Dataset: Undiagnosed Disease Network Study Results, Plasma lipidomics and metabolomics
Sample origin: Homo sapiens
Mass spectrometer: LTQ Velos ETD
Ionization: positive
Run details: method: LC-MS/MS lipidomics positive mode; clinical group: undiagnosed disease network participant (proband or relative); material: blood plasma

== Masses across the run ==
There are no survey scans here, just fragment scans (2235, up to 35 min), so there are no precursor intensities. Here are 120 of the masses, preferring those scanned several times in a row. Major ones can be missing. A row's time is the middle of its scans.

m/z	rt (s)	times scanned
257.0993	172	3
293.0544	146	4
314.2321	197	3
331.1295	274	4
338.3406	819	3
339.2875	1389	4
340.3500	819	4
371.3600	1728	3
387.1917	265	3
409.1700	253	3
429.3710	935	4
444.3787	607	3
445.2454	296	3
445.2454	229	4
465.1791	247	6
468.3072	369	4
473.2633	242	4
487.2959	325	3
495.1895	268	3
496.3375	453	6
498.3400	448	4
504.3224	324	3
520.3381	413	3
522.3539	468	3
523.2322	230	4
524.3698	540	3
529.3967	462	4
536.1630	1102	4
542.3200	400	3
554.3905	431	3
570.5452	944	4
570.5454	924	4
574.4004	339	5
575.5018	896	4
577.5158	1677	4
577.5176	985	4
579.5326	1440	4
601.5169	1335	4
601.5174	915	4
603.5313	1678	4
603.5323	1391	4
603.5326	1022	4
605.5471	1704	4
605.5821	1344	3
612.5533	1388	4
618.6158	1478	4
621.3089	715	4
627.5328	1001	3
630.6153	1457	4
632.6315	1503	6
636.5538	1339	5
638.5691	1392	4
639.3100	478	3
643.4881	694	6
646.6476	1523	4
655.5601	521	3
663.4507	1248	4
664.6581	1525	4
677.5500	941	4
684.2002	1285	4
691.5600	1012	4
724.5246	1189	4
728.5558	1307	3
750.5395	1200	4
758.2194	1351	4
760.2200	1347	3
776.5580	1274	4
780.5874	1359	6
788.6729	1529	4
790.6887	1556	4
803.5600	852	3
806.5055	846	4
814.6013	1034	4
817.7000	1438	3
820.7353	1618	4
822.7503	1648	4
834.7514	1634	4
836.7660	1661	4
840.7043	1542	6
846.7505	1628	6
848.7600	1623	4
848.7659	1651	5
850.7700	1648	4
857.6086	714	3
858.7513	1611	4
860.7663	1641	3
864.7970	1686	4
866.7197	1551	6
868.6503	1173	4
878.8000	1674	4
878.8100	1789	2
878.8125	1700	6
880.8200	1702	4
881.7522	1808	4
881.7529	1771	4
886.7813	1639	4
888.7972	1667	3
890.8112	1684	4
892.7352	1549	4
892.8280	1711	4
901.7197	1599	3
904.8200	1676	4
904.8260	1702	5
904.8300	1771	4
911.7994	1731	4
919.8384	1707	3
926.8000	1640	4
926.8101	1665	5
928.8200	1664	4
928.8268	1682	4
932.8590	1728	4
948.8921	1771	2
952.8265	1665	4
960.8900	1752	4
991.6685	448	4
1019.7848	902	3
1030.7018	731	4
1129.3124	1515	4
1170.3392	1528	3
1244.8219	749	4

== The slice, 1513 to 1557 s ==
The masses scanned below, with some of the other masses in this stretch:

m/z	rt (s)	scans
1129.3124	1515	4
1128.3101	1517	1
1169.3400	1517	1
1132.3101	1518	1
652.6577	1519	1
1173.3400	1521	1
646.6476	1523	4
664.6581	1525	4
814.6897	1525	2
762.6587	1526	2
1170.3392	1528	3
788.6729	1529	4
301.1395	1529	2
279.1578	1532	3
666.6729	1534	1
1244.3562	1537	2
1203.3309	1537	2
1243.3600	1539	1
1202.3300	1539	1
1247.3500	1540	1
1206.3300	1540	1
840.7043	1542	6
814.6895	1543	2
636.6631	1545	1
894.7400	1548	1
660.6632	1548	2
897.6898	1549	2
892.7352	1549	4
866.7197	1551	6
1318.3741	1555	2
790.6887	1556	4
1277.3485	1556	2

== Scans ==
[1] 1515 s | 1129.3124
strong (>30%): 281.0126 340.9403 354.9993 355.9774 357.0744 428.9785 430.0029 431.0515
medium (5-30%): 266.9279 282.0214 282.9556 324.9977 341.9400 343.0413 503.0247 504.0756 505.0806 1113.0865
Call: Reads as siloxane background ion. This scan alone may not settle the call. Estimated probability 0.93.

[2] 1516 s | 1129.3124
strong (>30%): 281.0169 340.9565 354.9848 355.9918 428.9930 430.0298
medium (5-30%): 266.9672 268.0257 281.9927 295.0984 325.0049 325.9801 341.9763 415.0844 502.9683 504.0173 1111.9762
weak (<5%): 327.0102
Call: Reads as siloxane background ion. This scan alone may not settle the call. Estimated probability 0.93.

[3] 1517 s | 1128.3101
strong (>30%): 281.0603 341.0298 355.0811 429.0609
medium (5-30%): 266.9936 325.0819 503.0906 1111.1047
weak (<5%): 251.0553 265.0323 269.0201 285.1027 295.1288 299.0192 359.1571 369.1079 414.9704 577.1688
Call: Reads as siloxane background ion. This scan alone may not settle the call. Estimated probability 0.93.

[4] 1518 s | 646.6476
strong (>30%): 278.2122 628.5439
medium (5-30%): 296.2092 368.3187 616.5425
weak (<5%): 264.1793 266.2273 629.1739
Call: The ion is C43H84NO2+. This scan alone may not settle the call. Some main peaks are unassigned, so the spectrum may be mixed.

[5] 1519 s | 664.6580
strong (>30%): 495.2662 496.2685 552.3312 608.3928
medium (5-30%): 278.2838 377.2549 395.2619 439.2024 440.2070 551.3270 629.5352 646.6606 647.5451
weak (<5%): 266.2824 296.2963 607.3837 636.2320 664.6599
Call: Tentative composition C43H86NO3+. Some main peaks are unassigned, so the spectrum may be mixed.

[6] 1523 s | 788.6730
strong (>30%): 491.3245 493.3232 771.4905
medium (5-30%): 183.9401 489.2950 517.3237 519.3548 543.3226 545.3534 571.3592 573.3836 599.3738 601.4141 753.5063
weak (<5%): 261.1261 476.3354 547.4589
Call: The ion is C49H90NO6+. This scan alone may not settle the call. Some main peaks are unassigned, so the spectrum may be mixed.

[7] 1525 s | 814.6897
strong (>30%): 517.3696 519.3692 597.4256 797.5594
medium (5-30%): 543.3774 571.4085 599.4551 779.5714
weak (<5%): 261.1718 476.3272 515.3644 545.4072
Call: Tentative composition C51H92NO6+. This scan alone may not settle the call. Some main peaks are unassigned, so the spectrum may be mixed.

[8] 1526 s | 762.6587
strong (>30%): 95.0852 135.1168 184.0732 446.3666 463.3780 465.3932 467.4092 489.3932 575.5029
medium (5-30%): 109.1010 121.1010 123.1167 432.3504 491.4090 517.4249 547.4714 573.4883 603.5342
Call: Level 3: TG 44:3 | C47H84O6 | [M+NH4]+.
Fragment ions:
603.5342 C39H71O4+
575.5029 C37H67O4+
573.4883 C37H65O4+
547.4714 C35H63O4+
517.4249 C33H57O4+
491.4090 C31H55O4+
489.3932 C31H53O4+
467.4092 C29H55O4+
465.3932 C29H53O4+
463.3780 C29H51O4+
135.1168 C10H15+
123.1167 C9H15+
121.1010 C9H13+
109.1010 C8H13+
95.0852 C7H11+

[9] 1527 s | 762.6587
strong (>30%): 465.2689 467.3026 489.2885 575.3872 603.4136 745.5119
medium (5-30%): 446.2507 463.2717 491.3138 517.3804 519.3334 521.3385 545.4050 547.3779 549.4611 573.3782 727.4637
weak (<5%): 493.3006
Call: The ion is C47H88NO6+. This scan alone may not settle the call. Some main peaks are unassigned, so the spectrum may be mixed.

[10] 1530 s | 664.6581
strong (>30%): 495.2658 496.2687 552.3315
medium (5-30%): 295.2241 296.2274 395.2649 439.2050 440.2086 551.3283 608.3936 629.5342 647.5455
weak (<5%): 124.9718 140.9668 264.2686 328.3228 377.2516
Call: Tentative composition C43H86NO3+. Some main peaks are unassigned, so the spectrum may be mixed.

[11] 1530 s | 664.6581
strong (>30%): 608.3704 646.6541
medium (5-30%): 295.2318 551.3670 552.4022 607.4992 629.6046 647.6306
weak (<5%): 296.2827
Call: Tentative composition C43H86NO3+. Some main peaks are unassigned, so the spectrum may be mixed.

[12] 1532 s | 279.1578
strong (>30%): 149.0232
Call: Ion C16H23O4+, likely [M+H]+ of C16H22O4; structure open. Estimated probability 0.79.
Fragment ions:
149.0232 C8H5O3+
Chance of each structure for C16H22O4 [M+H]+:
Dibutyl phthalate, CCCCOC(=O)c1ccccc1C(=O)OCCCC, p=0.27
Diisobutyl phthalate, CC(C)COC(=O)c1ccccc1C(=O)OCC(C)C, p=0.08
Octyl hydrogen phthalate, CCCCCCCCOC(=O)c1ccccc1C(=O)O, p=0.06
something else, p=0.59

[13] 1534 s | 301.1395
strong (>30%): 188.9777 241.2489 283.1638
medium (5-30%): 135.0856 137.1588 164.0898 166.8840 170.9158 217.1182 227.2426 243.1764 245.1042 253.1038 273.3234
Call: Tentative composition C16H22NaO4+. This scan alone may not settle the call.

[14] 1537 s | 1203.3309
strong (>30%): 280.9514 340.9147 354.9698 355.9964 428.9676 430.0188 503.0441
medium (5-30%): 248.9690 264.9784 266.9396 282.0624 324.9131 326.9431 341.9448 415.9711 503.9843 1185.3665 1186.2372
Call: Reads as siloxane background ion. This scan alone may not settle the call. Estimated probability 0.93.

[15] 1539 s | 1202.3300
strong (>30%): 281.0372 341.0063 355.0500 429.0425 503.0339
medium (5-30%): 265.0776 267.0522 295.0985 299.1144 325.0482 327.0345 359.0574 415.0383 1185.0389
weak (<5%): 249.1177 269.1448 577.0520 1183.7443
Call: Reads as siloxane background ion. This scan alone may not settle the call. Estimated probability 0.93.

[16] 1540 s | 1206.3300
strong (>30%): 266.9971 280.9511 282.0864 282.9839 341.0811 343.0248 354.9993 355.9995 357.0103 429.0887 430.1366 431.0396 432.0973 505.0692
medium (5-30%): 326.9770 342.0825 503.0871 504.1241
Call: Reads as siloxane background ion. This scan alone may not settle the call. Estimated probability 0.93.

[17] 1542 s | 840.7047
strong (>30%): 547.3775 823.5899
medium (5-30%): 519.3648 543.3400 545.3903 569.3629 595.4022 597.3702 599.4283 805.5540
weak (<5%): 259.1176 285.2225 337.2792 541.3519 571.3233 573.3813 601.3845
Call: Tentative composition C53H94NO6+. Some main peaks are unassigned, so the spectrum may be mixed.

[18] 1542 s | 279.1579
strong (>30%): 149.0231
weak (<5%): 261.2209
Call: Tentatively Dibutyl phthalate, CCCCOC(=O)c1ccccc1C(=O)OCCCC or a related isomer (C16H22O4, [M+H]+). Estimated probability 0.51.
Fragment ions:
149.0231 C8H5O3+

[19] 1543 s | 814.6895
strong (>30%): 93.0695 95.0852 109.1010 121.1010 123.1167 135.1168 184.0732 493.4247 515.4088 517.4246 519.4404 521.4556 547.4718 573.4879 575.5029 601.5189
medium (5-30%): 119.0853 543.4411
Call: Level 3: TG 48:5 | C51H88O6 | [M+NH4]+. Only the total of carbons and double bonds is known.
Fragment ions:
601.5189 C39H69O4+
575.5029 C37H67O4+
573.4879 C37H65O4+
547.4718 C35H63O4+
543.4411 C35H59O4+
521.4556 C33H61O4+
519.4404 C33H59O4+
517.4246 C33H57O4+
515.4088 C33H55O4+
493.4247 C31H57O4+
135.1168 C10H15+
123.1167 C9H15+
121.1010 C9H13+
119.0853 C9H11+
109.1010 C8H13+
95.0852 C7H11+
93.0695 C7H9+

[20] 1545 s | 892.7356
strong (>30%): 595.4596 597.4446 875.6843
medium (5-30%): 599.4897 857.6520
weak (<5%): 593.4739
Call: Tentative composition C57H98NO6+. Some main peaks are unassigned, so the spectrum may be mixed.

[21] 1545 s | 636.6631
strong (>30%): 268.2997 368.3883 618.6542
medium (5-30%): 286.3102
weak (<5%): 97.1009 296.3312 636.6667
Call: Tentatively N-[(2S,3R)-3-hydroxyoctadecan-2-yl]tetracosanamide, CCCCCCCCCCCCCCCCCCCCCCCC(=O)NC(C)C(O)CCCCCCCCCCCCCCC or a related isomer (C42H85NO2, [M+H]+). Estimated probability 0.53.
Fragment ions:
636.6667 C42H86NO2+ (precursor)
618.6542 C42H84NO+ (H2O lost)
368.3883 C24H50NO+
286.3102 C18H40NO+
268.2997 C18H38N+

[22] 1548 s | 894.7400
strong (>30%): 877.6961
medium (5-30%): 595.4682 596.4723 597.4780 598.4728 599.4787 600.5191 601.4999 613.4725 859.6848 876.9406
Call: Tentative composition C57H98NO6+. What was isolated is the M+2 isotope of that ion.

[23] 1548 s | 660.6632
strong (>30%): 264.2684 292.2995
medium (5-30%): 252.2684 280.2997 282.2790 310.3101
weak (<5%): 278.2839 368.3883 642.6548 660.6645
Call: Cer 44:1;O2, C44H87NO3, [M+H-H2O]+; ceramide by its class-specific fragments.
Fragment ions:
660.6645 C44H86NO2+ (precursor)
310.3101 C20H40NO+
292.2995 C20H38N+
282.2790 C18H36NO+
280.2997 C19H38N+
264.2684 C18H34N+
252.2684 C17H34N+

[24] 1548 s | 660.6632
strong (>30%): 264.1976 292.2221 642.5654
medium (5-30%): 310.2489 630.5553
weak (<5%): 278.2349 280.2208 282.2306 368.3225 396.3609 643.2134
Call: The ion is C44H86NO2+. This scan alone may not settle the call. Some main peaks are unassigned, so the spectrum may be mixed.

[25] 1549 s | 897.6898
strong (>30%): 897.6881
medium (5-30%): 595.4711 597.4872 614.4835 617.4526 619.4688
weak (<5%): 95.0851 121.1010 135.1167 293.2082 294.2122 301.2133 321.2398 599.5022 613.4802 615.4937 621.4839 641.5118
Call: Ion C57H94NaO6+, likely [M+Na]+ of C57H94O6; structure open. Estimated probability 0.94.
Fragment ions:
897.6881 C57H94NaO6+ (precursor)
614.4835 C37H67NaO5+•
321.2398 C18H34NaO3+
301.2133 C18H30NaO2+
293.2082 C16H30NaO3+
135.1167 C10H15+
121.1010 C9H13+
95.0851 C7H11+

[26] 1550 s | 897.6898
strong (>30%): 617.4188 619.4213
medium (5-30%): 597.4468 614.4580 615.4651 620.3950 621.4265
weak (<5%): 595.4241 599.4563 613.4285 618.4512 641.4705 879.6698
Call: The ion is C57H94NaO6+. This scan alone may not settle the call.

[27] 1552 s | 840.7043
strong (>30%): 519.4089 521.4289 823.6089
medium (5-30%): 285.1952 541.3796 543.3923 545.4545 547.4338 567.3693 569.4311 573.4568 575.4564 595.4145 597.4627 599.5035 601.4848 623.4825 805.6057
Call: Tentative composition C53H94NO6+. Some main peaks are unassigned, so the spectrum may be mixed.

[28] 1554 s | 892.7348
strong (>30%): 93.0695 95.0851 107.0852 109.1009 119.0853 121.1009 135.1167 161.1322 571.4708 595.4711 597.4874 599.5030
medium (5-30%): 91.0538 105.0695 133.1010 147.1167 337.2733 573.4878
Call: Comes out with scan 25, and the two masses fit one molecule, C57H94O6, as [M+Na]+ there and [M+NH4]+ here. [M+NH4]+ of TG 54:8, C57H94O6 (rule-based lipid annotation).
Fragment ions:
599.5030 C39H67O4+
597.4874 C39H65O4+
595.4711 C39H63O4+
573.4878 C37H65O4+
571.4708 C37H63O4+
337.2733 C21H37O3+
161.1322 C12H17+
147.1167 C11H15+
135.1167 C10H15+
133.1010 C10H13+
121.1009 C9H13+
119.0853 C9H11+
109.1009 C8H13+
107.0852 C8H11+
105.0695 C8H9+
95.0851 C7H11+
93.0695 C7H9+
91.0538 C7H7+

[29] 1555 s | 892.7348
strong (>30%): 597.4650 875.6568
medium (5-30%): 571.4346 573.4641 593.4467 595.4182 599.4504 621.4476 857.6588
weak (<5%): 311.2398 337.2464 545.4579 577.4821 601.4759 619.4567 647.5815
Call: Elutes with scan 25, and the two masses fit one molecule, C57H94O6, as [M+Na]+ there and [M+NH4]+ here. So this ion is probably C57H98NO6+.

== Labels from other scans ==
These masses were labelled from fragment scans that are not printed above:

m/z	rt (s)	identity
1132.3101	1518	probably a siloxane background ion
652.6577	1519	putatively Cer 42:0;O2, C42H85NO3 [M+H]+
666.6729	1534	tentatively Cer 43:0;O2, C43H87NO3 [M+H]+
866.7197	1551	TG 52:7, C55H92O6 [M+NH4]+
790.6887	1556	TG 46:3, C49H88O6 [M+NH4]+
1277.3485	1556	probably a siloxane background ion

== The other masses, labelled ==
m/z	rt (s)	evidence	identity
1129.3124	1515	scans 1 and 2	probably a siloxane background ion
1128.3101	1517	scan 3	probably a siloxane background ion
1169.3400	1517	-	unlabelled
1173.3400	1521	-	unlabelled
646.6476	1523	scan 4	probably C43H84NO2+ (the spectrum may be mixed)
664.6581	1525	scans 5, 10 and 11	tentatively C43H86NO3+ (the spectrum may be mixed)
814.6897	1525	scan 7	tentatively C51H92NO6+ (the spectrum may be mixed)
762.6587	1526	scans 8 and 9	TG 44:3, C47H84O6 [M+NH4]+
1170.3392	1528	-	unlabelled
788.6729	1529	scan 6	probably C49H90NO6+ (the spectrum may be mixed)
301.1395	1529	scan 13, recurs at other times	tentatively C16H22NaO4+ (perhaps background, or a peak's tail)
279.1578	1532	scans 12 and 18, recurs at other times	tentatively Dibutyl phthalate or an isomer, C16H22O4 [M+H]+, usually a lab contaminant (perhaps background, or a peak's tail)
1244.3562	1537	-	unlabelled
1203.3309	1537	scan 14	probably a siloxane background ion
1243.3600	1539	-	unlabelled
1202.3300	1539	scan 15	probably a siloxane background ion
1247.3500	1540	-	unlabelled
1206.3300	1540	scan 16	probably a siloxane background ion
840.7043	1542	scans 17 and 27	tentatively C53H94NO6+ (the spectrum may be mixed)
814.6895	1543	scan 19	TG 48:5, C51H88O6 [M+NH4]+
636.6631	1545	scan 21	tentatively N-[(2S,3R)-3-hydroxyoctadecan-2-yl]tetracosanamide or an isomer, C42H85NO2 [M+H]+
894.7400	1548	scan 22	perhaps an isotope peak of C57H98NO6+
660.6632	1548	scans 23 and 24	Cer 44:1;O2, C44H87NO3 [M+H-H2O]+
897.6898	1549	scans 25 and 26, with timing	probably [M+Na]+ of the molecule that gives 892.7352 (TG 54:8)
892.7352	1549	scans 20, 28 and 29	TG 54:8, C57H94O6 [M+NH4]+
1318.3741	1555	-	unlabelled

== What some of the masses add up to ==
- At 1549 s, 2 masses probably come from one molecule, TG 54:8 (C57H94O6): 892.7352 [M+NH4]+ and 897.6898 [M+Na]+.